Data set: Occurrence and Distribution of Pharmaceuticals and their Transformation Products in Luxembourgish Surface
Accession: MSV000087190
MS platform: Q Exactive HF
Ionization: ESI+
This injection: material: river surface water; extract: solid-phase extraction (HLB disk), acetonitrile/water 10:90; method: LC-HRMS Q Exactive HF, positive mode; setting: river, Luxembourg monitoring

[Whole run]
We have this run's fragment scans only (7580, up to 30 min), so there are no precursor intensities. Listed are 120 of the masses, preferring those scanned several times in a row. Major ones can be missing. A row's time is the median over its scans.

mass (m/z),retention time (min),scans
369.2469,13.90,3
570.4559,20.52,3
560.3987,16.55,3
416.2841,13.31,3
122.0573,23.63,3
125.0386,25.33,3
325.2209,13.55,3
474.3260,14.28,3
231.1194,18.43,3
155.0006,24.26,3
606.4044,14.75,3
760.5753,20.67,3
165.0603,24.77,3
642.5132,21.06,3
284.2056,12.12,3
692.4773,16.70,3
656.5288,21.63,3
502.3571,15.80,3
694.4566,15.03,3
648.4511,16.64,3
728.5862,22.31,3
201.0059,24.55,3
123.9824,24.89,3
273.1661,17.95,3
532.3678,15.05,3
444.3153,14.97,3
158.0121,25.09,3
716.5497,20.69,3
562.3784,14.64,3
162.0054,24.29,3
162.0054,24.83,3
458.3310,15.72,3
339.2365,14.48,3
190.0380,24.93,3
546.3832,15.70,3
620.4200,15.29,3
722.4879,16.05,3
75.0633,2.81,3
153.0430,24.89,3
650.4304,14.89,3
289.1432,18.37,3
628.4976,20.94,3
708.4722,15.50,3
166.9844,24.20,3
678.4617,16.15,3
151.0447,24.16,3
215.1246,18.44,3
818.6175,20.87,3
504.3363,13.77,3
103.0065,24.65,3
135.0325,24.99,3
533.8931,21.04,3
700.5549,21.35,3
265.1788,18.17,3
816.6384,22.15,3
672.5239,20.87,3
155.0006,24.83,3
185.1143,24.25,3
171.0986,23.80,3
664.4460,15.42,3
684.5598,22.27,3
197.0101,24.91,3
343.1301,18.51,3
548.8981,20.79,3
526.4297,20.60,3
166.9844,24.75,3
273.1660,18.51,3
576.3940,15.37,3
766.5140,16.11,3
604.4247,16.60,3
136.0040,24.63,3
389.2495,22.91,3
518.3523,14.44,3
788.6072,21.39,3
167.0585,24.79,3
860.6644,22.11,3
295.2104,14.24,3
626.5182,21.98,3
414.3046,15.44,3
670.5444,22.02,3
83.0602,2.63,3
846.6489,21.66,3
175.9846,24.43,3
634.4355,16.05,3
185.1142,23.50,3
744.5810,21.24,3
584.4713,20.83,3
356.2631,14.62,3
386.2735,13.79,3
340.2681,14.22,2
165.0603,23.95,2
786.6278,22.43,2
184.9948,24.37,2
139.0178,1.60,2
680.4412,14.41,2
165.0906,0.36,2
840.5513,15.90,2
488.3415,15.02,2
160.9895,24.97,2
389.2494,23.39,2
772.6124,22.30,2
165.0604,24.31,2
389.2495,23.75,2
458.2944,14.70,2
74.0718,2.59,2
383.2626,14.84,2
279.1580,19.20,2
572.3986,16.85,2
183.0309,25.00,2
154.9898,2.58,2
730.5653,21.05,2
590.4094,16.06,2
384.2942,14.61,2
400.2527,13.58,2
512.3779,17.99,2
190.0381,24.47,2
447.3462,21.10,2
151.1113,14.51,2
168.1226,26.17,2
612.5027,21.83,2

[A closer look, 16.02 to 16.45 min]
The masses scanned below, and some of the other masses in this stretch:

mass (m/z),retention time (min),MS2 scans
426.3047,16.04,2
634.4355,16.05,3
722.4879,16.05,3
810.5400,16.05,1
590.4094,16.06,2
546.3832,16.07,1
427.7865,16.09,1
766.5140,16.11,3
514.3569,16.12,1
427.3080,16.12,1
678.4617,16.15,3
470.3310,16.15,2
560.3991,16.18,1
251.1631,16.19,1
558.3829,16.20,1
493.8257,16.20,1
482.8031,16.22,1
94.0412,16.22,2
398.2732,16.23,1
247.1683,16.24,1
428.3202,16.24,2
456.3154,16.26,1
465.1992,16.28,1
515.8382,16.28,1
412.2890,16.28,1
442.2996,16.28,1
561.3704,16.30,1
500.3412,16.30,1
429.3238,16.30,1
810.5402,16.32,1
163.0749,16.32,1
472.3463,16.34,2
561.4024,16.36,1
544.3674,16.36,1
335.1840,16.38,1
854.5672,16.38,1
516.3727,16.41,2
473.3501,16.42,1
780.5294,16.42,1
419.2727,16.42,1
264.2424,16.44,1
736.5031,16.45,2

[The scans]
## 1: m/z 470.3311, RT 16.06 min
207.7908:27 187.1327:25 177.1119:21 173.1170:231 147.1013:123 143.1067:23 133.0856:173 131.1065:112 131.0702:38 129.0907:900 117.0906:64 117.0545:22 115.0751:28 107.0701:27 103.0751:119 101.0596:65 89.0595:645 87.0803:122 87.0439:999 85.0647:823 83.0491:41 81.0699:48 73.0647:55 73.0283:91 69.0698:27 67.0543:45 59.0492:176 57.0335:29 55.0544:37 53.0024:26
C22H48NO9+; most likely C22H44O9 as [M+NH4]+. No structure assigned. Confidence 0.99. Likely class: Organooxygen compounds.
Assigned peaks: 173.1170 C9H17O3+ | 147.1013 C7H15O3+ | 133.0856 C6H13O3+ | 131.1065 C7H15O2+ | 129.0907 C7H13O2+ | 117.0906 C6H13O2+ | 103.0751 C5H11O2+ | 101.0596 C5H9O2+ | 89.0595 C4H9O2+ | 87.0803 C5H11O+ | 87.0439 C4H7O2+ | 85.0647 C5H9O+ | 83.0491 C5H7O+ | 81.0699 C6H9+ | 73.0647 C4H9O+ | 73.0283 C3H5O2+ | 67.0543 C5H7+ | 59.0492 C3H7O+

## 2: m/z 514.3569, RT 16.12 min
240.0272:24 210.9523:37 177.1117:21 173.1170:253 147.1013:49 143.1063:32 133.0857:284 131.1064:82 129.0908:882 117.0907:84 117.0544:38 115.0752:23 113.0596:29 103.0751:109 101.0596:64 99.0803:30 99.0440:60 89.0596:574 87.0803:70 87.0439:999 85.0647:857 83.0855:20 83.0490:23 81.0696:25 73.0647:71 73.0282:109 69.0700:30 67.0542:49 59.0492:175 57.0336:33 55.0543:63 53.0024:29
C24H52NO10+; most likely C24H48O10 as [M+NH4]+. No structure assigned. Confidence 0.99.
Candidates for C24H48O10 [M+NH4]+, with the chance of each: C=CCOCCOCCOCCOCCOCCOCCOCCOCCOCCOC(C)C 0.12 | other 0.88
Assigned peaks: 173.1170 C9H17O3+ | 147.1013 C7H15O3+ | 133.0857 C6H13O3+ | 131.1064 C7H15O2+ | 129.0908 C7H13O2+ | 117.0907 C6H13O2+ | 103.0751 C5H11O2+ | 101.0596 C5H9O2+ | 99.0440 C5H7O2+ | 89.0596 C4H9O2+ | 87.0803 C5H11O+ | 87.0439 C4H7O2+ | 85.0647 C5H9O+ | 73.0647 C4H9O+ | 73.0282 C3H5O2+ | 67.0542 C5H7+ | 59.0492 C3H7O+ | 55.0543 C4H7+

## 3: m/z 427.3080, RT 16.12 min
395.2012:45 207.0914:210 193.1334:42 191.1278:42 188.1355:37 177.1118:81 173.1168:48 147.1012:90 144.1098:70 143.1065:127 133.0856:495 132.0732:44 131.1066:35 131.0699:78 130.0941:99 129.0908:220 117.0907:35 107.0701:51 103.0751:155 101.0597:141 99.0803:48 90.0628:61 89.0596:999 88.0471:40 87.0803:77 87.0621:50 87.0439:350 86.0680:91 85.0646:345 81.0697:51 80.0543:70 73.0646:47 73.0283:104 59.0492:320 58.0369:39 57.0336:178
C20H44NO8+; most likely C20H40O8 as [M+NH4]+. No structure assigned. The selected precursor is its M+1 isotope peak. Confidence 0.84.

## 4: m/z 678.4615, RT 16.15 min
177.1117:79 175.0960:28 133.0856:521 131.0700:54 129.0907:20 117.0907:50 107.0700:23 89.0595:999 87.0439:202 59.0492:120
C31H68NO14+; most likely C31H64O14 as [M+NH4]+. No structure assigned. Confidence 0.93. Likely class: Organooxygen compounds.
Assigned peaks: 177.1117 C8H17O4+ | 133.0856 C6H13O3+ | 131.0700 C6H11O3+ | 117.0907 C6H13O2+ | 89.0595 C4H9O2+ | 87.0439 C4H7O2+ | 59.0492 C3H7O+

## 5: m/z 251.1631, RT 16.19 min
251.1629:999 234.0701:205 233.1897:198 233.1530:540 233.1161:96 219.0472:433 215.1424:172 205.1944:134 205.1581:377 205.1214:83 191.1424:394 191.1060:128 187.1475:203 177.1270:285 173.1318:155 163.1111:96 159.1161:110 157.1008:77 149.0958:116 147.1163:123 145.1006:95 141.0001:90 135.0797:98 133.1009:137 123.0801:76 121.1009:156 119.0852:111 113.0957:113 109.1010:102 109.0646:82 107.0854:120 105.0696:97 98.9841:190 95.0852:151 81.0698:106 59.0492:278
C15H23O3+; most likely C15H22O3 as [M+H]+. No structure assigned. Confidence 0.92.
Assigned peaks: 251.1629 C15H23O3+ (precursor) | 233.1530 C15H21O2+ loss of H2O | 215.1424 C15H19O+ loss of 2 H2O | 205.1581 C14H21O+ loss of CH2O2 | 205.1214 C13H17O2+ loss of C2H6O | 191.1424 C13H19O+ loss of C2H4O2 | 191.1060 C12H15O2+ loss of C3H8O | 187.1475 C14H19+ loss of CH2O2 + H2O | 177.1270 C12H17O+ loss of C3H6O2 | 173.1318 C13H17+ loss of C2H6O3 | 163.1111 C11H15O+ loss of C4H8O2 | 159.1161 C12H15+ loss of C3H8O3 | 157.1008 C12H13+ | 149.0958 C10H13O+ | 147.1163 C11H15+ | 145.1006 C11H13+ | 135.0797 C9H11O+ | 133.1009 C10H13+ | 123.0801 C8H11O+ | 121.1009 C9H13+ | 119.0852 C9H11+ | 113.0957 C7H13O+ | 109.1010 C8H13+ | 109.0646 C7H9O+ | 107.0854 C8H11+ | 105.0696 C8H9+ | 95.0852 C7H11+ | 81.0698 C6H9+ | 59.0492 C3H7O+

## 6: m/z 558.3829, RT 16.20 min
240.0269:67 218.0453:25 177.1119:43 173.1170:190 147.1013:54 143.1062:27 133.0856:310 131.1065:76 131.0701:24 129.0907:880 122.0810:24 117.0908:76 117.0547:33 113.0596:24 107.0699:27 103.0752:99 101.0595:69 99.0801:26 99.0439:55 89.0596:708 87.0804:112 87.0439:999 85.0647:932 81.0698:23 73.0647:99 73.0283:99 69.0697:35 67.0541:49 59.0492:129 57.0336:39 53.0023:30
C26H56NO11+; most likely C26H52O11 as [M+NH4]+. No structure assigned. Confidence 1.00. Likely class: Organooxygen compounds.
Candidates for C26H52O11 [M+NH4]+, with the chance of each: C=CCOCCOCCOCCOCCOCCOCCOCCOCCOCCOCCOC(C)C 0.10 | other 0.90
Assigned peaks: 177.1119 C8H17O4+ | 173.1170 C9H17O3+ | 147.1013 C7H15O3+ | 133.0856 C6H13O3+ | 131.1065 C7H15O2+ | 129.0907 C7H13O2+ | 117.0908 C6H13O2+ | 103.0752 C5H11O2+ | 101.0595 C5H9O2+ | 99.0439 C5H7O2+ | 89.0596 C4H9O2+ | 87.0804 C5H11O+ | 87.0439 C4H7O2+ | 85.0647 C5H9O+ | 73.0647 C4H9O+ | 73.0283 C3H5O2+ | 67.0541 C5H7+ | 59.0492 C3H7O+

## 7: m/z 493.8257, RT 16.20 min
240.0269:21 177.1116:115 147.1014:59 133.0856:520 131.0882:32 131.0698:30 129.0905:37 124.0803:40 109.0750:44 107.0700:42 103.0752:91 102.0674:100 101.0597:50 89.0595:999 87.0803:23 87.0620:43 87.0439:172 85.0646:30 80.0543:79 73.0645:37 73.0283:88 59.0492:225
Small ions: 89.0595 C4H9O2+, 87.0439 C4H7O2+, 73.0283 C3H5O2+, 59.0492 C3H7O+. Commonly read as 89.0595 (polyethylene glycol unit), though other structures fit.

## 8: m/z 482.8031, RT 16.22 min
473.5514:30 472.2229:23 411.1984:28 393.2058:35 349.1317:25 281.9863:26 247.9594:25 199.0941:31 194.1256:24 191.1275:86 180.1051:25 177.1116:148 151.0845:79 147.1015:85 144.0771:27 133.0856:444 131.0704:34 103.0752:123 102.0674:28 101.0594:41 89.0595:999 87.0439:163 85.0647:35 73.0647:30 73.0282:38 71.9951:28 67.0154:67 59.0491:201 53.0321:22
Small ions: 147.1015 C7H15O3+, 89.0595 C4H9O2+, 87.0439 C4H7O2+, 59.0491 C3H7O+. Commonly read as 89.0595 (polyethylene glycol unit), though other structures fit.

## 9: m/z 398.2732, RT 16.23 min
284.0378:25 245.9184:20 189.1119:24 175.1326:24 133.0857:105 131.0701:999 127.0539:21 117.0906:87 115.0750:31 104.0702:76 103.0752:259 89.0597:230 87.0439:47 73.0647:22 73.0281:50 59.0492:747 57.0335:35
C18H40NO8+; most likely C18H36O8 as [M+NH4]+. No structure assigned. Confidence 0.97.
Candidates for C18H36O8 [M+NH4]+, with the chance of each: CC(O)COC(C)COC(C)COC(C)COC(C)COC(C)C(=O)O (in silico) 0.20 | CC(O)COC(C)COC(C)COC(C)C(=O)OC(C)COC(C)CO 0.03 | other 0.77
Assigned peaks: 133.0857 C6H13O3+ | 131.0701 C6H11O3+ | 117.0906 C6H13O2+ | 103.0752 C5H11O2+ | 89.0597 C4H9O2+ | 87.0439 C4H7O2+ | 73.0281 C3H5O2+ | 59.0492 C3H7O+

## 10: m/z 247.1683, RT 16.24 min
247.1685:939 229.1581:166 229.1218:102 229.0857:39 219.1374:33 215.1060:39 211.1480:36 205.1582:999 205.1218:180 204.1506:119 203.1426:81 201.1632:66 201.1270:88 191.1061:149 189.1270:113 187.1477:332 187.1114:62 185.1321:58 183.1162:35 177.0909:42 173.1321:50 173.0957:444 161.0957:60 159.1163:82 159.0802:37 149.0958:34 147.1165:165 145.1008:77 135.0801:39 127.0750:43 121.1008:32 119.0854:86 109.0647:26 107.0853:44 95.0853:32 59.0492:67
Composition C16H23O2+; not identified further. Confidence 0.99.
Assigned peaks: 247.1685 C16H23O2+ (precursor) | 229.1581 C16H21O+ loss of H2O | 205.1582 C14H21O+ loss of C2H2O | 205.1218 C13H17O2+ loss of C3H6 | 204.1506 C14H20O+• | 203.1426 C14H19O+ loss of C2H4O | 201.1632 C15H21+ loss of CH2O2 | 201.1270 C14H17O+ loss of C2H6O | 191.1061 C12H15O2+ loss of C4H8 | 189.1270 C13H17O+ loss of C3H6O | 187.1477 C14H19+ loss of C2H4O2 | 187.1114 C13H15O+ loss of C3H8O | 185.1321 C14H17+ loss of C2H6O2 | 177.0909 C11H13O2+ loss of C5H10 | 173.1321 C13H17+ loss of C3H6O2 | 173.0957 C12H13O+ loss of C4H10O | 161.0957 C11H13O+ loss of C5H10O | 159.1163 C12H15+ loss of C4H8O2 | 147.1165 C11H15+ | 145.1008 C11H13+ | 127.0750 C7H11O2+ | 119.0854 C9H11+ | 107.0853 C8H11+ | 59.0492 C3H7O+

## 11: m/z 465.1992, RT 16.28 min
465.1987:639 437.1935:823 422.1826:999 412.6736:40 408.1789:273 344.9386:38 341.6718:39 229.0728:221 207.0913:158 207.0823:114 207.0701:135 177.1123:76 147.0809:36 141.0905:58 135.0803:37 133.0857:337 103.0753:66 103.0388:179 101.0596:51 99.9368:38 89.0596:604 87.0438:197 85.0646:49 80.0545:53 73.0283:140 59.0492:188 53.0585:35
C25H26N6NaO2+; most likely C25H26N6O2 as [M+Na]+. No structure assigned. A better scan would help confirm this. Confidence 0.86.
Assigned peaks: 465.1987 C25H26N6NaO2+ (precursor) | 207.0913 C14H11N2+ | 141.0905 C8H13O2+ | 103.0753 C5H11O2+ | 101.0596 C5H9O2+ | 87.0438 C4H7O2+ | 85.0646 C5H9O+ | 73.0283 C3H5O2+ | 59.0492 C3H7O+

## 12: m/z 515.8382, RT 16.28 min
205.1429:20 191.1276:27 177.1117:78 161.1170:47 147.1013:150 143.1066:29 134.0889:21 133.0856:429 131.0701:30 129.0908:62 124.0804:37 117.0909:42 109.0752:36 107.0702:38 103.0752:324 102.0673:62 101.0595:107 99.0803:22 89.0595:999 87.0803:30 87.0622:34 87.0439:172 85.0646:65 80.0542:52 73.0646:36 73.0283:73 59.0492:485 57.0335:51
Small ions: 89.0595 C4H9O2+, 87.0439 C4H7O2+, 73.0283 C3H5O2+, 59.0492 C3H7O+, 57.0335 C3H5O+. Commonly read as 89.0595 (polyethylene glycol unit), though other structures fit.

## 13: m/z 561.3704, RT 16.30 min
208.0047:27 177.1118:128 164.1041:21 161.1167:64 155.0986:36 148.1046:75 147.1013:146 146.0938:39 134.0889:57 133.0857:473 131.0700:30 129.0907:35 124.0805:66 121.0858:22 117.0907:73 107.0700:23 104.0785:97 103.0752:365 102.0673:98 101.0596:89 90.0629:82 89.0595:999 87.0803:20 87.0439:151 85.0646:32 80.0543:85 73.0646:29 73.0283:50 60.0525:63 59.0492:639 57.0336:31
Small ions: 89.0595 C4H9O2+, 87.0439 C4H7O2+, 73.0283 C3H5O2+, 59.0492 C3H7O+. Commonly read as 89.0595 (polyethylene glycol unit), though other structures fit.

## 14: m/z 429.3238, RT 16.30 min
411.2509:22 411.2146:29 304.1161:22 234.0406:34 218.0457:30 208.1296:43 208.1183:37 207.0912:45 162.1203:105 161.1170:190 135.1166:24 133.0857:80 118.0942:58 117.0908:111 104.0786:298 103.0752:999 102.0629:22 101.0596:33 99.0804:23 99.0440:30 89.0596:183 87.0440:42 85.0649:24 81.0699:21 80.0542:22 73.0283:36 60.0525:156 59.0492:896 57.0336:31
C20H46NO8+; most likely C20H42O8 as [M+NH4]+. No structure assigned. Confidence 0.85. Likely class: Organooxygen compounds. The selected precursor is its M+1 isotope peak.

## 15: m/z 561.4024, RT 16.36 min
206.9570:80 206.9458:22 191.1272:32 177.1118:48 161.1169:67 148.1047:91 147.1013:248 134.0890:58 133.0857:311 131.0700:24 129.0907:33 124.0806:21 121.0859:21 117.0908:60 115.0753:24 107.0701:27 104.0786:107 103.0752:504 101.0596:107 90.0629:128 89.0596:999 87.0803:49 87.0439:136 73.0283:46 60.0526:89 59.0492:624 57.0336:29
Small ions: 89.0596 C4H9O2+, 87.0439 C4H7O2+, 59.0492 C3H7O+. Commonly read as 89.0596 (polyethylene glycol unit), though other structures fit.

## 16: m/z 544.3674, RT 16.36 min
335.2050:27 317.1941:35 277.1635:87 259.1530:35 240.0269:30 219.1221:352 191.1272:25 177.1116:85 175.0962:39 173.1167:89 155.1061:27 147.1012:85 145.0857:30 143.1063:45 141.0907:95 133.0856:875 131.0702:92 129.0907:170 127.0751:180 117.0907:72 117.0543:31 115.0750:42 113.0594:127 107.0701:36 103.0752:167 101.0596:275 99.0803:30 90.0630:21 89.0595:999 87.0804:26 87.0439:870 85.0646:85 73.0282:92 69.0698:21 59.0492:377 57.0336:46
C25H54NO11+; most likely C25H50O11 as [M+NH4]+. No structure assigned. Confidence 0.93.
Assigned peaks: 277.1635 C13H25O6+ | 219.1221 C10H19O5+ | 177.1116 C8H17O4+ | 173.1167 C9H17O3+ | 147.1012 C7H15O3+ | 143.1063 C8H15O2+ | 141.0907 C8H13O2+ | 133.0856 C6H13O3+ | 131.0702 C6H11O3+ | 129.0907 C7H13O2+ | 127.0751 C7H11O2+ | 117.0907 C6H13O2+ | 115.0750 C6H11O2+ | 113.0594 C6H9O2+ | 103.0752 C5H11O2+ | 101.0596 C5H9O2+ | 89.0595 C4H9O2+ | 87.0439 C4H7O2+ | 85.0646 C5H9O+ | 73.0282 C3H5O2+ | 59.0492 C3H7O+ | 57.0336 C3H5O+

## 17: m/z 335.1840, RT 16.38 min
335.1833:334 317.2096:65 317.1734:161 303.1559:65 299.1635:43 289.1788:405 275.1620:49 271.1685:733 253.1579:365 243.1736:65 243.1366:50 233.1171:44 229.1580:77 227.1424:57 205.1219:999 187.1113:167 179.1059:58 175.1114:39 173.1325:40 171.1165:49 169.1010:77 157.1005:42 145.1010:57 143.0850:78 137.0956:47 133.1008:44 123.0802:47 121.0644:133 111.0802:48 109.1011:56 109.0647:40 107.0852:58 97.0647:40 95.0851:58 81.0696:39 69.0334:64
Composition C19H27O5+; not identified further. Confidence 0.98.
Assigned peaks: 335.1833 C19H27O5+ (precursor) | 317.1734 C19H25O4+ loss of H2O | 299.1635 C19H23O3+ loss of 2 H2O | 289.1788 C18H25O3+ loss of CH2O2 | 271.1685 C18H23O2+ loss of CH2O2 + H2O | 253.1579 C18H21O+ | 243.1736 C17H23O+ loss of C2H4O4 | 243.1366 C16H19O2+ loss of C3H8O3 | 233.1171 C14H17O3+ | 229.1580 C16H21O+ | 227.1424 C16H19O+ | 205.1219 C13H17O2+ | 187.1113 C13H15O+ | 179.1059 C11H15O2+ | 173.1325 C13H17+ | 171.1165 C13H15+ | 169.1010 C13H13+ | 157.1005 C12H13+ | 145.1010 C11H13+ | 143.0850 C11H11+ | 137.0956 C9H13O+ | 133.1008 C10H13+ | 123.0802 C8H11O+ | 121.0644 C8H9O+ | 111.0802 C7H11O+ | 109.1011 C8H13+ | 107.0852 C8H11+ | 97.0647 C6H9O+ | 95.0851 C7H11+ | 69.0334 C4H5O+

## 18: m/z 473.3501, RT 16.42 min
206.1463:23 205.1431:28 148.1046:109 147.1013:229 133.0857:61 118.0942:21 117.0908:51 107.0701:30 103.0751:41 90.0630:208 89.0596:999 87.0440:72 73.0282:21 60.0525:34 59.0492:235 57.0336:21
C22H50NO9+; most likely C22H46O9 as [M+NH4]+. No structure assigned. The selected precursor is its M+1 isotope peak. Confidence 0.71.

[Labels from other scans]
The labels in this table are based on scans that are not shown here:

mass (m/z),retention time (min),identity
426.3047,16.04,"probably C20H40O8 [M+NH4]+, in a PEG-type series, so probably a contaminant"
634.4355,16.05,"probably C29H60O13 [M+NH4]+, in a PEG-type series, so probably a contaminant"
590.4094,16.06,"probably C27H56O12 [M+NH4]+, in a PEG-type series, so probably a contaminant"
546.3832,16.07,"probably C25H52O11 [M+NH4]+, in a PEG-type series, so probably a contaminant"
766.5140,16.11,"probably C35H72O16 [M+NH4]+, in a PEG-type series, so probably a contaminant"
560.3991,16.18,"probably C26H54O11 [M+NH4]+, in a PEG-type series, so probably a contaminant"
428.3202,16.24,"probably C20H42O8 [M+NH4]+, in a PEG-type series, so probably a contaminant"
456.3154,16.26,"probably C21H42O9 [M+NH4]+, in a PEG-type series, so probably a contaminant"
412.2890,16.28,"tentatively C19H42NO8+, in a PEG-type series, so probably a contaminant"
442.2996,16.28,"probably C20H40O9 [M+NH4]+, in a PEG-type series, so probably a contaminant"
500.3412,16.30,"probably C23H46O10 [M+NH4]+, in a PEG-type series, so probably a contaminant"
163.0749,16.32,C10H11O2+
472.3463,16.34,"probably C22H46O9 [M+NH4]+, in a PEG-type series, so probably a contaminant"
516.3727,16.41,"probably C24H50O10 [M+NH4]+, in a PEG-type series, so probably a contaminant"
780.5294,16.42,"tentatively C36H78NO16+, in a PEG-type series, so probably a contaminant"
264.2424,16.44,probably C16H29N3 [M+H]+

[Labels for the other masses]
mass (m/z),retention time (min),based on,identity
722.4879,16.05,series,"probably a PEG-type polymer or detergent, one of a series 44.026 Da apart in neutral mass"
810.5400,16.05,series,"probably a PEG-type polymer or detergent, one of a series 44.026 Da apart in neutral mass"
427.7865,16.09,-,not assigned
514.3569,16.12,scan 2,"probably C24H48O10 [M+NH4]+, in a PEG-type series, so probably a contaminant"
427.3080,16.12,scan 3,perhaps an isotope peak of C20H44NO8+
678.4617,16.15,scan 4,"probably C31H64O14 [M+NH4]+, in a PEG-type series, so probably a contaminant"
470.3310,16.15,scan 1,"probably C22H44O9 [M+NH4]+, in a PEG-type series, so probably a contaminant"
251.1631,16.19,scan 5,probably C15H22O3 [M+H]+
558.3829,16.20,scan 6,"probably C26H52O11 [M+NH4]+, in a PEG-type series, so probably a contaminant"
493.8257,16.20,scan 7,not assigned
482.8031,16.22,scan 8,not assigned
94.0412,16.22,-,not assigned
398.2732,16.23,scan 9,"probably C18H36O8 [M+NH4]+, in a PEG-type series, so probably a contaminant"
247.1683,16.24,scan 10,C16H23O2+
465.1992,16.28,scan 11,probably C25H26N6O2 [M+Na]+
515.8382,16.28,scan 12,not assigned
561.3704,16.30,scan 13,not assigned
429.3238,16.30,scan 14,perhaps an isotope peak of C20H46NO8+
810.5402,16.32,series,"probably a PEG-type polymer or detergent, one of a series 44.026 Da apart in neutral mass"
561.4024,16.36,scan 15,not assigned
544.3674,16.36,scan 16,"probably C25H50O11 [M+NH4]+, in a PEG-type series, so probably a contaminant"
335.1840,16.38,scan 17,C19H27O5+
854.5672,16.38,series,"probably a PEG-type polymer or detergent, one of a series 44.026 Da apart in neutral mass"
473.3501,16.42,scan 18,perhaps an isotope peak of C22H50NO9+
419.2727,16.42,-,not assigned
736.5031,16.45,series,"probably a PEG-type polymer or detergent, one of a series 44.026 Da apart in neutral mass"